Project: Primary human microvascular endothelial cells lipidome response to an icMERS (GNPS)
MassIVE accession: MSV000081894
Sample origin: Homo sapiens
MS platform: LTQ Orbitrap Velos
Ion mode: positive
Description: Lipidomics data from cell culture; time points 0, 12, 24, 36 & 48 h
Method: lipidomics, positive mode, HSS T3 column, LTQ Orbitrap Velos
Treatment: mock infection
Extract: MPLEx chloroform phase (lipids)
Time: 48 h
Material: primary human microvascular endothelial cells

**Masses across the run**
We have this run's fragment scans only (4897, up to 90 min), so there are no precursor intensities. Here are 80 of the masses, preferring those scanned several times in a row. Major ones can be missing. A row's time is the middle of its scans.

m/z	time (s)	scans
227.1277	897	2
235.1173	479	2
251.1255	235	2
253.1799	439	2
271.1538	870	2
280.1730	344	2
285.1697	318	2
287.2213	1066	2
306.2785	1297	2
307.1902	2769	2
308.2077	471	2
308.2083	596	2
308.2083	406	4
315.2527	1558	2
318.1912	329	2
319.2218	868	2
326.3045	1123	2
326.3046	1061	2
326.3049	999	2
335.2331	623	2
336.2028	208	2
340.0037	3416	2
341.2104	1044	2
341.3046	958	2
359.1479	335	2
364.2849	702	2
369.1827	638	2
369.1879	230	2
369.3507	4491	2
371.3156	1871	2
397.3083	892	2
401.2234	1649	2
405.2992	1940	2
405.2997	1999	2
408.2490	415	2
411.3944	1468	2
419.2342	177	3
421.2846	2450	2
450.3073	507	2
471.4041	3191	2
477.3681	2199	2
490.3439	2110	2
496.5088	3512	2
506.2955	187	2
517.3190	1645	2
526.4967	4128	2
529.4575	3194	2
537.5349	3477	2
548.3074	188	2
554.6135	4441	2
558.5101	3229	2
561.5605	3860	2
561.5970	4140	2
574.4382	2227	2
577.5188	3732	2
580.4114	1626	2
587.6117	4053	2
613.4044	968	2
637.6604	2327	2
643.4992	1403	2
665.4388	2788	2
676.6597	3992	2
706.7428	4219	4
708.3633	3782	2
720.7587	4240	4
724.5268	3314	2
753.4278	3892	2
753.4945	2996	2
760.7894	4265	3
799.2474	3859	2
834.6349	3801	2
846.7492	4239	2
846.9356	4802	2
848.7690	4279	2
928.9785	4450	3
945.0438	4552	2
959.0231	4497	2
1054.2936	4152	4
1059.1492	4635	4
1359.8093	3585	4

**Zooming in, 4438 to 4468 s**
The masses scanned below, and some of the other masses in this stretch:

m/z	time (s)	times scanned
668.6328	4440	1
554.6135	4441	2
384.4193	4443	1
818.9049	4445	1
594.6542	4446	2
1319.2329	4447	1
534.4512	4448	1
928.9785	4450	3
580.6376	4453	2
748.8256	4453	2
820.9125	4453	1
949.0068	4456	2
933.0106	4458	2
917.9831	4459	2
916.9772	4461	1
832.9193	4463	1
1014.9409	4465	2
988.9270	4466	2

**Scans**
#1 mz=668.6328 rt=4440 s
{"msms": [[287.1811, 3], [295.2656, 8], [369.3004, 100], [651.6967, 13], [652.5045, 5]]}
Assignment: Ion formula C45H82NO2+; adduct and structure open. A better scan would help confirm this.

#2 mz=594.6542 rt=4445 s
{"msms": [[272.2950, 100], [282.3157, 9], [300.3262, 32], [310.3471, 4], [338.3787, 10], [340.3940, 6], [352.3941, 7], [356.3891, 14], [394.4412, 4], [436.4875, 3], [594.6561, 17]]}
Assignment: Ion formula C40H84NO+; adduct and structure open. Class: Organonitrogen compounds.
Annotated peaks:
- 272.2950 C17H38NO+
- 282.3157 C19H40N+
- 300.3262 C19H42NO+
- 310.3471 C21H44N+
- 338.3787 C23H48N+
- 340.3940 C23H50N+
- 352.3941 C24H50N+
- 356.3891 C23H50NO+
- 594.6561 C40H84NO+ (precursor)

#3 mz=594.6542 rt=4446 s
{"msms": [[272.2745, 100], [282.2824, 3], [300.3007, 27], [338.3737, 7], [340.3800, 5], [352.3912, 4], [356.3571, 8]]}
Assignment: Ion formula C40H84NO+; adduct and structure open. A better scan would help confirm this. Much of the strong signal is not assigned to this ion.

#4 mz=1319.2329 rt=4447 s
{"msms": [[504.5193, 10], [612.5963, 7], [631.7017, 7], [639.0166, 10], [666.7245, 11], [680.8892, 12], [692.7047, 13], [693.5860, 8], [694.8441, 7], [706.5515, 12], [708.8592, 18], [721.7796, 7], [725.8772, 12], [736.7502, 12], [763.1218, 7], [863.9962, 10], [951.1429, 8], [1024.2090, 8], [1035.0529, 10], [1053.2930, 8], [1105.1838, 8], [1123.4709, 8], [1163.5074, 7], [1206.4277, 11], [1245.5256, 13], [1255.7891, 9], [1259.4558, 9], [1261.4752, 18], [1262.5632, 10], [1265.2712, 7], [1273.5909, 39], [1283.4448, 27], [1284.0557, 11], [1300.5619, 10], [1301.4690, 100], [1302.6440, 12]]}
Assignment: Ion formula probably C90H160NO4+. Another ion of the same compound would help confirm this.

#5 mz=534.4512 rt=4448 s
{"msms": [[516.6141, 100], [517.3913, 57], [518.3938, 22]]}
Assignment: Ion formula probably C33H60NO4+. A better scan would help confirm this.

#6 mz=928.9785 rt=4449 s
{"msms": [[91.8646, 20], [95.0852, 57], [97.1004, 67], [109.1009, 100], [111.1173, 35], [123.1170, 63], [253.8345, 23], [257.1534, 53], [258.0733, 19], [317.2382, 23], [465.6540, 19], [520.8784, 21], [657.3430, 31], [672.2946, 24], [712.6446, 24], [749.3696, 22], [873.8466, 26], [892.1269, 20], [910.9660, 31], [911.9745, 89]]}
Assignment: Neutral losses: H2O to 910.9660. By mass alone: 123.1170 C9H15+, 111.1173 C8H15+, 109.1009 C8H13+, 97.1004 C7H13+, 95.0852 C7H11+. Formula: undetermined. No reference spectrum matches.

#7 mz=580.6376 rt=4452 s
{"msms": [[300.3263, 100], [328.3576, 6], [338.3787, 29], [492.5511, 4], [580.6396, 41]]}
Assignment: Ion formula probably C39H82NO+. Class: Organonitrogen compounds.
Annotated peaks:
- 300.3263 C19H42NO+
- 328.3576 C21H46NO+
- 338.3787 C23H48N+
- 580.6396 C39H82NO+ (precursor)

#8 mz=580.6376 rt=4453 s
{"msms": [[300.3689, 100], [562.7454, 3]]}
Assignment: Ion formula probably C39H82NO+. A better scan would help confirm this. Much of the strong signal is not assigned to this ion.

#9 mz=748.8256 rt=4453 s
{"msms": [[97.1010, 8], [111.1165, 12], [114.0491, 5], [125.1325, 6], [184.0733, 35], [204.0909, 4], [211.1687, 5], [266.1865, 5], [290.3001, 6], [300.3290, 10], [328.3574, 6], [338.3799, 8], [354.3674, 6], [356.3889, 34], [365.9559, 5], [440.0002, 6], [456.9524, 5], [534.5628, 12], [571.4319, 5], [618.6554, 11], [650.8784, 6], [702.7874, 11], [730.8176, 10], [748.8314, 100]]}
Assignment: Neutral losses: H2O to 730.8176, C2H6O to 702.7874. By mass alone: 125.1325 C9H17+, 111.1165 C8H15+, 97.1010 C7H13+. Formula: undetermined. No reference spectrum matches.

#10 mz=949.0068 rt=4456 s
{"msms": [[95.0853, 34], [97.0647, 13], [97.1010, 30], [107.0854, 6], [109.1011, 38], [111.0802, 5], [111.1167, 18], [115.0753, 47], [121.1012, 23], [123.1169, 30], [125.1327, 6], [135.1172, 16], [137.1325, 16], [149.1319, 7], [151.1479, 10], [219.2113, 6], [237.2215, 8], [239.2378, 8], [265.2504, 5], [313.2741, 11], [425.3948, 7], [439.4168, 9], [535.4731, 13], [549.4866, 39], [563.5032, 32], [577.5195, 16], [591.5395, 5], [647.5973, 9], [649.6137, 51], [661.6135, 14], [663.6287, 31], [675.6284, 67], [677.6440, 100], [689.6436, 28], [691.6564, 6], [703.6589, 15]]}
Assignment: By mass alone: 151.1479 C11H19+, 149.1319 C11H17+, 137.1325 C10H17+, 135.1172 C10H15+, 125.1327 C9H17+, 123.1169 C9H15+, 121.1012 C9H13+, 111.1167 C8H15+, 109.1011 C8H13+, 107.0854 C8H11+, 97.1010 C7H13+, 95.0853 C7H11+. Formula: undetermined. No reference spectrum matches.

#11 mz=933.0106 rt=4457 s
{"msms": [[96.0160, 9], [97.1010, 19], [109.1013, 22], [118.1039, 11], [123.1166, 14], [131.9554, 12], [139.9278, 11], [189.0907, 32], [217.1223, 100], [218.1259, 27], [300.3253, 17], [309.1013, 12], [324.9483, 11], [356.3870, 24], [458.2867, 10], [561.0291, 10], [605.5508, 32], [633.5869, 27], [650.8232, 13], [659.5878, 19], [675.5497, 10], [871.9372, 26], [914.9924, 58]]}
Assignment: By mass alone: 123.1166 C9H15+, 109.1013 C8H13+, 97.1010 C7H13+. Formula: undetermined. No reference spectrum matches.

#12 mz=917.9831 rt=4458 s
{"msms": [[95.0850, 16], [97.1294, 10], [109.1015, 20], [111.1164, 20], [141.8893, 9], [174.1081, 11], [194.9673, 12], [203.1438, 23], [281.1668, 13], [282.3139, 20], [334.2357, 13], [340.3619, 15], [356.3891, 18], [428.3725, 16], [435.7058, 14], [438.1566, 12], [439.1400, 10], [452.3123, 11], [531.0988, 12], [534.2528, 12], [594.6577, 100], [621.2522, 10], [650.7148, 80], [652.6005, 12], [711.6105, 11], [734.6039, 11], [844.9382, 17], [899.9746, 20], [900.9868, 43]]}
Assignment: Neutral losses: H2O to 899.9746. By mass alone: 111.1164 C8H15+, 109.1015 C8H13+, 95.0850 C7H11+. Formula: undetermined. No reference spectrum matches.

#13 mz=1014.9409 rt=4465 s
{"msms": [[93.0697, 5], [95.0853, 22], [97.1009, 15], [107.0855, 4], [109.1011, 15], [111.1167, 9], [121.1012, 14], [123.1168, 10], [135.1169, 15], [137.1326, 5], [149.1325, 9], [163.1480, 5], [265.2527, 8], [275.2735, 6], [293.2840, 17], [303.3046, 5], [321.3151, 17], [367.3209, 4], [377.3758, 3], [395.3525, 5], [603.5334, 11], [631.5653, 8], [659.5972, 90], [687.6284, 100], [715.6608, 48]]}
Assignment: triacylglycerol; TG 62:3; C65H120O6; [M+NH4]+.
Annotated peaks:
- 93.0697 C7H9+
- 95.0853 C7H11+
- 97.1009 C7H13+
- 107.0855 C8H11+
- 109.1011 C8H13+
- 111.1167 C8H15+
- 121.1012 C9H13+
- 123.1168 C9H15+
- 135.1169 C10H15+
- 137.1326 C10H17+
- 149.1325 C11H17+
- 163.1480 C12H19+
- 265.2527 C18H33O+
- 275.2735 C20H35+
- 293.2840 C20H37O+
- 303.3046 C22H39+
- 321.3151 C22H41O+
- 395.3525 C25H47O3+
- 603.5334 C39H71O4+
- 631.5653 C41H75O4+
- 659.5972 C43H79O4+
- 687.6284 C45H83O4+
- 715.6608 C47H87O4+

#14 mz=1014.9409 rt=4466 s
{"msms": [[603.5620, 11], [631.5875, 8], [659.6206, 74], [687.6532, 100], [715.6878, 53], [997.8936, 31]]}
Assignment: Ion formula probably C65H124NO6+.
Annotated peaks:
- 603.5620 C39H73NO3+•
- 631.5875 C38H79O6+
- 659.6206 C40H83O6+
- 715.6878 C47H89NO3+•

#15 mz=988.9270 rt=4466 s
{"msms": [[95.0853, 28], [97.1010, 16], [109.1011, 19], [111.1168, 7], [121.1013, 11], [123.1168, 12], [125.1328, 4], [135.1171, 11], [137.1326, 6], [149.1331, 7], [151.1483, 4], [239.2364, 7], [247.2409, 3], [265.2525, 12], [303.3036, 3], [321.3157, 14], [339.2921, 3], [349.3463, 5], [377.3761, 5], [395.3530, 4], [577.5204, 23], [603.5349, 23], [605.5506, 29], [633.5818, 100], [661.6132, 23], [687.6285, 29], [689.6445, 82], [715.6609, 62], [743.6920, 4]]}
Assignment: Lipid: TG 60:2 (C63H118O6, [M+NH4]+). Only the total of carbons and double bonds is known.
Annotated peaks:
- 95.0853 C7H11+
- 97.1010 C7H13+
- 109.1011 C8H13+
- 111.1168 C8H15+
- 121.1013 C9H13+
- 123.1168 C9H15+
- 135.1171 C10H15+
- 137.1326 C10H17+
- 149.1331 C11H17+
- 151.1483 C11H19+
- 239.2364 C16H31O+
- 265.2525 C18H33O+
- 321.3157 C22H41O+
- 349.3463 C24H45O+
- 377.3761 C26H49O+
- 395.3530 C25H47O3+
- 577.5204 C37H69O4+
- 603.5349 C39H71O4+
- 605.5506 C39H73O4+
- 633.5818 C41H77O4+
- 661.6132 C43H81O4+
- 687.6285 C45H83O4+
- 689.6445 C45H85O4+
- 715.6609 C47H87O4+
- 743.6920 C49H91O4+

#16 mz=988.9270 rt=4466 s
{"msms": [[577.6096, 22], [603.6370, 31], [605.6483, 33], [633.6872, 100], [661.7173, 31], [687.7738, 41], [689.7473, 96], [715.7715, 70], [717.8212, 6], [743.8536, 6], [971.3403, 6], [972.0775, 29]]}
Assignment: Ion formula probably C63H122NO6+. Class: Glycerolipids.
Annotated peaks:
- 633.6872 C44H89O+
- 687.7738 C49H99+
- 715.7715 C50H99O+
- 717.8212 C51H105+

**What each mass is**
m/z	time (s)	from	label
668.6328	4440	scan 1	probably C45H82NO2+
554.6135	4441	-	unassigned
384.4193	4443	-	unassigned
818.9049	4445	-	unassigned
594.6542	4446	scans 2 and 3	C40H84NO+
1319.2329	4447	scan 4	tentatively C90H160NO4+
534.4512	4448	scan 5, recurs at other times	tentatively C33H60NO4+ (perhaps background, or a peak's tail)
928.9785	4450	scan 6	unassigned
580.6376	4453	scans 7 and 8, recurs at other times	tentatively C39H82NO+ (perhaps background, or a peak's tail)
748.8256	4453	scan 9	unassigned
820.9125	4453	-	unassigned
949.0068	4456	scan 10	unassigned
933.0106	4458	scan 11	unassigned
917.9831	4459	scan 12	unassigned
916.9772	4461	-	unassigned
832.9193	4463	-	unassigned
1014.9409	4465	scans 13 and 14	TG 62:3, C65H120O6 [M+NH4]+
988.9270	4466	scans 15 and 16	TG 60:2, C63H118O6 [M+NH4]+